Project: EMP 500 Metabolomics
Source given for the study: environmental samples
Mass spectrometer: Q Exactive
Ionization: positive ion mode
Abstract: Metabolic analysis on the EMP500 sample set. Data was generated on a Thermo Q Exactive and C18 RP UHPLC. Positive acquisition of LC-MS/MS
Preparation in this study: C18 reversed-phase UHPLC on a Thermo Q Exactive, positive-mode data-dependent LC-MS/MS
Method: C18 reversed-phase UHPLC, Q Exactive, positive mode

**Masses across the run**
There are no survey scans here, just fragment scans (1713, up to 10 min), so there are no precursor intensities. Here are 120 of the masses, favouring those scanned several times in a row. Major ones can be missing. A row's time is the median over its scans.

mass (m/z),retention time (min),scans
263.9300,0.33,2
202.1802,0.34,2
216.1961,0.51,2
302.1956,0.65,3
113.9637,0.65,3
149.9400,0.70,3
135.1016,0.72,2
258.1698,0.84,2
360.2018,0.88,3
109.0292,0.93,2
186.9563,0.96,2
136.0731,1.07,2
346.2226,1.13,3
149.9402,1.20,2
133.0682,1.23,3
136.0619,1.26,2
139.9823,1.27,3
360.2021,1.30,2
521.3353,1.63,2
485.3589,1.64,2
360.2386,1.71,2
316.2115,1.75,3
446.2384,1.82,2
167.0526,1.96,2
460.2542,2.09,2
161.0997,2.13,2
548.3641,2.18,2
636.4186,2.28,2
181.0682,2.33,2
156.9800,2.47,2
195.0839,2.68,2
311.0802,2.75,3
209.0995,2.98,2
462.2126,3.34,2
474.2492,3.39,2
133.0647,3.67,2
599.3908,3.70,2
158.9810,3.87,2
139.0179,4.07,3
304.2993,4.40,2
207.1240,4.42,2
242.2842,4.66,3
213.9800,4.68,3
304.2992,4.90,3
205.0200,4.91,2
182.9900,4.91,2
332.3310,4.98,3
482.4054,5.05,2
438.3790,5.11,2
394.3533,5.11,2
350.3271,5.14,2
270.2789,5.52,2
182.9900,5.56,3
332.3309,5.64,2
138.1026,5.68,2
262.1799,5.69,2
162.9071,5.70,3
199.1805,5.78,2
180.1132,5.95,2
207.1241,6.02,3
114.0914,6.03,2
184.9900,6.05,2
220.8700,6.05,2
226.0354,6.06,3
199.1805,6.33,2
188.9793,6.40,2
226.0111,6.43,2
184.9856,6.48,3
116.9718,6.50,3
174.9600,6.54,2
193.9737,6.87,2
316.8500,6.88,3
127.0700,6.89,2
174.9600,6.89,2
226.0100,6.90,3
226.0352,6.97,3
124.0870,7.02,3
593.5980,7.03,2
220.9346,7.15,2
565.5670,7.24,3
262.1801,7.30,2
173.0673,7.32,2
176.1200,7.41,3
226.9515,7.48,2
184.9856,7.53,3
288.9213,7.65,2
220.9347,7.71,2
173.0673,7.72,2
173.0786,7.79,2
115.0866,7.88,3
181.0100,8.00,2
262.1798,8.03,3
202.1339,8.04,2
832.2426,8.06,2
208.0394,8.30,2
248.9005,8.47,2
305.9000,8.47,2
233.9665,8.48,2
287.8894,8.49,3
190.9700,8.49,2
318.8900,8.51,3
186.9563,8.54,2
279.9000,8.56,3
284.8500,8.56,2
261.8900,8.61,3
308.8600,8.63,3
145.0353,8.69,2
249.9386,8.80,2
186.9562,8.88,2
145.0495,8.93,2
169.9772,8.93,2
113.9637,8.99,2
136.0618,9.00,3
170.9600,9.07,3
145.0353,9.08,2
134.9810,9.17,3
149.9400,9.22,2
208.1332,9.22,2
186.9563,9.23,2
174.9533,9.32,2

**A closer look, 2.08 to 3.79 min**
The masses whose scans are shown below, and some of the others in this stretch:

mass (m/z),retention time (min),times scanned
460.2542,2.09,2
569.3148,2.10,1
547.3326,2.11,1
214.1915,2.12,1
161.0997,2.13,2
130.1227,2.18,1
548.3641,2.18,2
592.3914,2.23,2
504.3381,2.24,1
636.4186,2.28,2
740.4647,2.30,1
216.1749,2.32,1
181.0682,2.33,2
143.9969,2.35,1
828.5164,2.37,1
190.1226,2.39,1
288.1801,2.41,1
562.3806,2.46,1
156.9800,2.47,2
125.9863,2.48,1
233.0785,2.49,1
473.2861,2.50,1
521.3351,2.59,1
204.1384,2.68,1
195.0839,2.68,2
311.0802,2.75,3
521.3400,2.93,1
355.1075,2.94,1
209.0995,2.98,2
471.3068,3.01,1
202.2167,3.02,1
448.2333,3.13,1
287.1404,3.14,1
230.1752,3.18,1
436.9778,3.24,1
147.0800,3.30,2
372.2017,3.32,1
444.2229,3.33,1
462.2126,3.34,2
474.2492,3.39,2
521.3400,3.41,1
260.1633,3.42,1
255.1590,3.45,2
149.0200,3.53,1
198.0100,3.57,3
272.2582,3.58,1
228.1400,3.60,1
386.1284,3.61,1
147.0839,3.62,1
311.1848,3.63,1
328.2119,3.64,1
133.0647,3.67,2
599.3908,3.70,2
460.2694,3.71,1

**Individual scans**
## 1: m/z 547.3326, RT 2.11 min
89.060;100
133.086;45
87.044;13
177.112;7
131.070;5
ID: [M+H]+ of C24H50O13, probably dodecaethylene glycol, OCCOCCOCCOCCOCCOCCOCCOCCOCCOCCOCCOCCO. Class: Organooxygen compounds.
Peak assignments: 177.112 C8H17O4+; 133.086 C6H13O3+; 131.070 C6H11O3+; 89.060 C4H9O2+; 87.044 C4H7O2+
Structure candidates for C24H50O13 [M+H]+, most likely first: 84% dodecaethylene glycol, OCCOCCOCCOCCOCCOCCOCCOCCOCCOCCOCCOCCO; 16% something else

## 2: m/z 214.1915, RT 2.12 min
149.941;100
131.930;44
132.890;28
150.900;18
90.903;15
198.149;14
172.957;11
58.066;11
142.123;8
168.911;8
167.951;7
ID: Tentative composition C11H24N3O+. Another ion of the same compound would help confirm this. Some main peaks are unassigned, so the spectrum may be mixed.

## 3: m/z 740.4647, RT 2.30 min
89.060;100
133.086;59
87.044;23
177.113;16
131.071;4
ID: [M+NH4]+ of C32H66O17, probably HO-PEG16-OH, OCCOCCOCCOCCOCCOCCOCCOCCOCCOCCOCCOCCOCCOCCOCCOCCO. Class: Organooxygen compounds.
Peak assignments: 177.113 C8H17O4+; 133.086 C6H13O3+; 131.071 C6H11O3+; 89.060 C4H9O2+; 87.044 C4H7O2+
Structure candidates for C32H66O17 [M+NH4]+, most likely first: 84% HO-PEG16-OH, OCCOCCOCCOCCOCCOCCOCCOCCOCCOCCOCCOCCOCCOCCOCCOCCO; 16% something else

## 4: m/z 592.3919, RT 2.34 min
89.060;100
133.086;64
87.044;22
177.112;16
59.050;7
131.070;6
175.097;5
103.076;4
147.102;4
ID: Ion C26H58NO13+, likely [M+NH4]+ of C26H54O13; structure open. Class: Organooxygen compounds.
Peak assignments: 177.112 C8H17O4+; 175.097 C8H15O4+; 147.102 C7H15O3+; 133.086 C6H13O3+; 131.070 C6H11O3+; 103.076 C5H11O2+; 89.060 C4H9O2+; 87.044 C4H7O2+; 59.050 C3H7O+
Structure candidates for C26H54O13 [M+NH4]+, most likely first: 43% CCOCCOCCOCCOCCOCCOCCOCCOCCOCCOCCOCCOCCO; 5% OCCOCCOCCOCCOCCOCCCCOCCOCCOCCOCCOCCOCCO; 52% something else

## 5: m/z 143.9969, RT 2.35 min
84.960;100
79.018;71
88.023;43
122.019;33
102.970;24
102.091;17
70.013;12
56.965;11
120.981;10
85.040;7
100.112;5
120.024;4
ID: Small ions: 79.018 C5H3O+.

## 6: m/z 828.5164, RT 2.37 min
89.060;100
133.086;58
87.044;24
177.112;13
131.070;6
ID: [M+NH4]+ of C36H74O19, probably OCCOCCOCCOCCOCCOCCOCCOCCOCCOCCOCCOCCOCCOCCOCCOCCOCCOCCO. Class: Organooxygen compounds.
Peak assignments: 177.112 C8H17O4+; 133.086 C6H13O3+; 131.070 C6H11O3+; 89.060 C4H9O2+; 87.044 C4H7O2+
Structure candidates for C36H74O19 [M+NH4]+, most likely first: 70% OCCOCCOCCOCCOCCOCCOCCOCCOCCOCCOCCOCCOCCOCCOCCOCCOCCOCCO; 30% something else

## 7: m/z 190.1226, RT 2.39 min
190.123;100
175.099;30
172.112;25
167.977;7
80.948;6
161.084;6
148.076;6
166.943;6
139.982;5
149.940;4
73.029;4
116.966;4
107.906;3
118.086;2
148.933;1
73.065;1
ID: Ion C12H16NO+, likely [M+H]+ of C12H15NO; structure open.
Peak assignments: 190.123 C12H16NO+ (precursor); 175.099 C11H13NO+•; 172.112 C12H14N+ loss of H2O; 161.084 C10H11NO+•; 148.076 C9H10NO+ loss of C3H6; 73.065 C4H9O+

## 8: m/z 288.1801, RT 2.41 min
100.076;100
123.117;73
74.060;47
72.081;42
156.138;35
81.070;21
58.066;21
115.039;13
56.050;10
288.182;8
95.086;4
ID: [M+H]+ of C14H25NO5, probably COC(=O)CCC(=O)OC1CC(C)(C)N(O)C(C)(C)C1.
Peak assignments: 288.182 C14H26NO5+ (precursor); 156.138 C9H18NO+; 123.117 C9H15+; 115.039 C5H7O3+; 100.076 C5H10NO+; 95.086 C7H11+; 81.070 C6H9+; 74.060 C3H8NO+; 72.081 C4H10N+; 58.066 C3H8N+; 56.050 C3H6N+
Structure candidates for C14H25NO5 [M+H]+, most likely first: 73% COC(=O)CCC(=O)OC1CC(C)(C)N(O)C(C)(C)C1; 27% something else

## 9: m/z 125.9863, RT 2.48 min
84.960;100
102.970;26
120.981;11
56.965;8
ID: Probably not a sample metabolite as such: calcium adduct ion, CaC3H4NO2+.

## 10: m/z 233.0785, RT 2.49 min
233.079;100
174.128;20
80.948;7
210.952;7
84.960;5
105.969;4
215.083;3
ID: Tentative composition C11H14NaO4+. This scan alone may not settle the call.

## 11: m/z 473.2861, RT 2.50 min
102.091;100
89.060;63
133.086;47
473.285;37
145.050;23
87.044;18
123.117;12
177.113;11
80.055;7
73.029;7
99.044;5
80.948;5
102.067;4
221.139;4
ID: Small ions: 133.086 C6H13O3+, 123.117 C9H15+, 102.091 C5H12NO+, 99.044 C5H7O2+, 89.060 C4H9O2+, 87.044 C4H7O2+, 73.029 C3H5O2+. Commonly read as 133.086 (polyethylene glycol unit), 89.060 (polyethylene glycol unit), though other structures fit. Candidate ion formulas, none certain: C23H41N2O8+ 0.36.

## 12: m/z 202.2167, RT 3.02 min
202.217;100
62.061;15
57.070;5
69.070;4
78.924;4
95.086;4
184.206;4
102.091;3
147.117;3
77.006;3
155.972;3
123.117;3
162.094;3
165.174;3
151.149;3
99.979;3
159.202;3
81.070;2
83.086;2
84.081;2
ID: Ion formula C12H28NO+; adduct and structure open.
Peak assignments: 202.217 C12H28NO+ (precursor); 184.206 C12H26N+ loss of H2O; 102.091 C5H12NO+; 95.086 C7H11+; 84.081 C5H10N+; 83.086 C6H11+; 81.070 C6H9+; 69.070 C5H9+; 62.061 C2H8NO+; 57.070 C4H9+

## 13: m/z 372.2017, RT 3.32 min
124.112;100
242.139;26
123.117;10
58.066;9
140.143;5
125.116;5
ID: Tentative composition C18H30NO7+. Another ion of the same compound would help confirm this.
Peak assignments: 242.139 C12H20NO4+; 140.143 C9H18N+; 124.112 C8H14N+; 123.117 C9H15+; 58.066 C3H8N+

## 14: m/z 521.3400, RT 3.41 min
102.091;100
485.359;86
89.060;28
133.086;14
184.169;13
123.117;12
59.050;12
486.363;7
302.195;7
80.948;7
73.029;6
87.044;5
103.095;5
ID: Small ions: 133.086 C6H13O3+, 123.117 C9H15+, 102.091 C5H12NO+, 89.060 C4H9O2+, 73.029 C3H5O2+, 59.050 C3H7O+. Commonly read as 89.060 (polyethylene glycol unit), though other structures fit.

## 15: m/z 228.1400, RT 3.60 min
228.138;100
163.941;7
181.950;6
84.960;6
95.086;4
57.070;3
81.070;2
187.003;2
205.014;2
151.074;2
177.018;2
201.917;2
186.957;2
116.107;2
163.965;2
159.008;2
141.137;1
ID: Small ions: 116.107 C6H14NO+, 95.086 C7H11+, 81.070 C6H9+, 57.070 C4H9+.

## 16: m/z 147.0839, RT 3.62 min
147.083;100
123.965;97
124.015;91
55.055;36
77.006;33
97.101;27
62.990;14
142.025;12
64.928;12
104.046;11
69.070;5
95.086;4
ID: Ion C7H15OS+, likely [M+H]+ of C7H14OS; structure open. Some main peaks are unassigned, so the spectrum may be mixed.

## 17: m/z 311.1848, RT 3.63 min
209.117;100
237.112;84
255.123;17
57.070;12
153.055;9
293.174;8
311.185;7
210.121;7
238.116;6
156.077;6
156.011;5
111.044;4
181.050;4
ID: Ion C17H27O5+, likely [M+H]+ of C17H26O5; structure open.
Peak assignments: 311.185 C17H27O5+ (precursor); 293.174 C17H25O4+ loss of H2O; 255.123 C13H19O5+ loss of C4H8; 237.112 C13H17O4+ loss of C4H10O; 209.117 C12H17O3+; 181.050 C9H9O4+; 153.055 C8H9O3+; 111.044 C6H7O2+; 57.070 C4H9+

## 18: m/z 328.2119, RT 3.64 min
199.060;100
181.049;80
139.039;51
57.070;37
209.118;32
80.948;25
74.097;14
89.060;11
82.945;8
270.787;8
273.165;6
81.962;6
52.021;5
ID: Ion C17H30NO5+, likely [M+NH4]+ of C17H26O5; structure open.
Peak assignments: 209.118 C12H17O3+; 199.060 C9H11O5+; 139.039 C7H7O3+; 57.070 C4H9+

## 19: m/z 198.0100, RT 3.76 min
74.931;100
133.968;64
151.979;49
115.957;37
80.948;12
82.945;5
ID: Reads as inorganic or metal-containing ion.

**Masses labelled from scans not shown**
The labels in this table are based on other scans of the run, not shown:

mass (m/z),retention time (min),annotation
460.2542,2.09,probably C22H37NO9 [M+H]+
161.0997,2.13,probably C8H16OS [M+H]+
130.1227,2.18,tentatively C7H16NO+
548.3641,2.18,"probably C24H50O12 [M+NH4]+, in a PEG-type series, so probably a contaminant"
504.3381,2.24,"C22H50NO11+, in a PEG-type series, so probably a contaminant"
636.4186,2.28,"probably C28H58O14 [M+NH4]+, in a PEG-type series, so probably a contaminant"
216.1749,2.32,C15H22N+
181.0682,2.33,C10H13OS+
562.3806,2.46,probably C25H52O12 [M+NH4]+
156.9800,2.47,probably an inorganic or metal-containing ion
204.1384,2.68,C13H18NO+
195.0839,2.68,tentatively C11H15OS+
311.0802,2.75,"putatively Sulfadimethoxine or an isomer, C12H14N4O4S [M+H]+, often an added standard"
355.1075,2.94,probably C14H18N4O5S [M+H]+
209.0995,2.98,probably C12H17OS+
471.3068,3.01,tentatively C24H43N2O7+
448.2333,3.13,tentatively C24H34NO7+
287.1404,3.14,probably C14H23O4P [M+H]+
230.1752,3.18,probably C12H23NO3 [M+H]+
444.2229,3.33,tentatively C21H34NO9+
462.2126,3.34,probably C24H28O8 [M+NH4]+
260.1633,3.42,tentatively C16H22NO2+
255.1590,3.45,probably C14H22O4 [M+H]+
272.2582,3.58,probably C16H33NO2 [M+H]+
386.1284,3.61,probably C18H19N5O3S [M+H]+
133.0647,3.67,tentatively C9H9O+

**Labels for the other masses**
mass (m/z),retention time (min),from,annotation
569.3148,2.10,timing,"probably [M+Na]+ of the molecule that gives 547.3326 (likely dodecaethylene glycol), usually a lab contaminant"
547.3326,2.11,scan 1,"likely dodecaethylene glycol, C24H50O13 [M+H]+, usually a lab contaminant"
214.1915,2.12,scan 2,tentatively C11H24N3O+ (the spectrum may be mixed)
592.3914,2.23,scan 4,"probably C26H54O13 [M+NH4]+, in a PEG-type series, so probably a contaminant"
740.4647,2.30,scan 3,"likely HO-PEG16-OH, C32H66O17 [M+NH4]+, usually a lab contaminant"
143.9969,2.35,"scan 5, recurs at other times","unknown (perhaps background, or a peak's tail)"
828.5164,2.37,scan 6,"likely OCCOCCOCCOCCOCCOCCOCCOCCOCCOCCOCCOCCOCCOCCOCCOCCOCCOCCO, C36H74O19 [M+NH4]+, usually a lab contaminant"
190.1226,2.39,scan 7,probably C12H15NO [M+H]+
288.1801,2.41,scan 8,"likely COC(=O)CCC(=O)OC1CC(C)(C)N(O)C(C)(C)C1, C14H25NO5 [M+H]+, usually a lab contaminant"
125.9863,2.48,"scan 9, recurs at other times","probably a calcium adduct ion (perhaps background, or a peak's tail)"
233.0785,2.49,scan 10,tentatively C11H14NaO4+
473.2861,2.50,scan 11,unknown
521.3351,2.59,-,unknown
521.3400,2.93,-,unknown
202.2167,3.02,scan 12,C12H28NO+
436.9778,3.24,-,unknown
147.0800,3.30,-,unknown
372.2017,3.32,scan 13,tentatively C18H30NO7+
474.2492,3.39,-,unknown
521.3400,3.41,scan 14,unknown
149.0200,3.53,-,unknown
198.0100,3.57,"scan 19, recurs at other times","probably an inorganic or metal-containing ion (perhaps background, or a peak's tail)"
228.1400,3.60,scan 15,unknown
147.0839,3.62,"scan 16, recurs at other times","probably C7H14OS [M+H]+ (the spectrum may be mixed) (perhaps background, or a peak's tail)"
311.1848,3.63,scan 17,probably C17H26O5 [M+H]+
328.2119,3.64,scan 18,probably C17H26O5 [M+NH4]+
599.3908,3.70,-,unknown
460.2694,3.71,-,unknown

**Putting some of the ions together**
- At 2.11 min, 2 masses probably come from one molecule, likely dodecaethylene glycol (C24H50O13), usually a lab contaminant: 547.3326 [M+H]+ and 569.3148 [M+Na]+.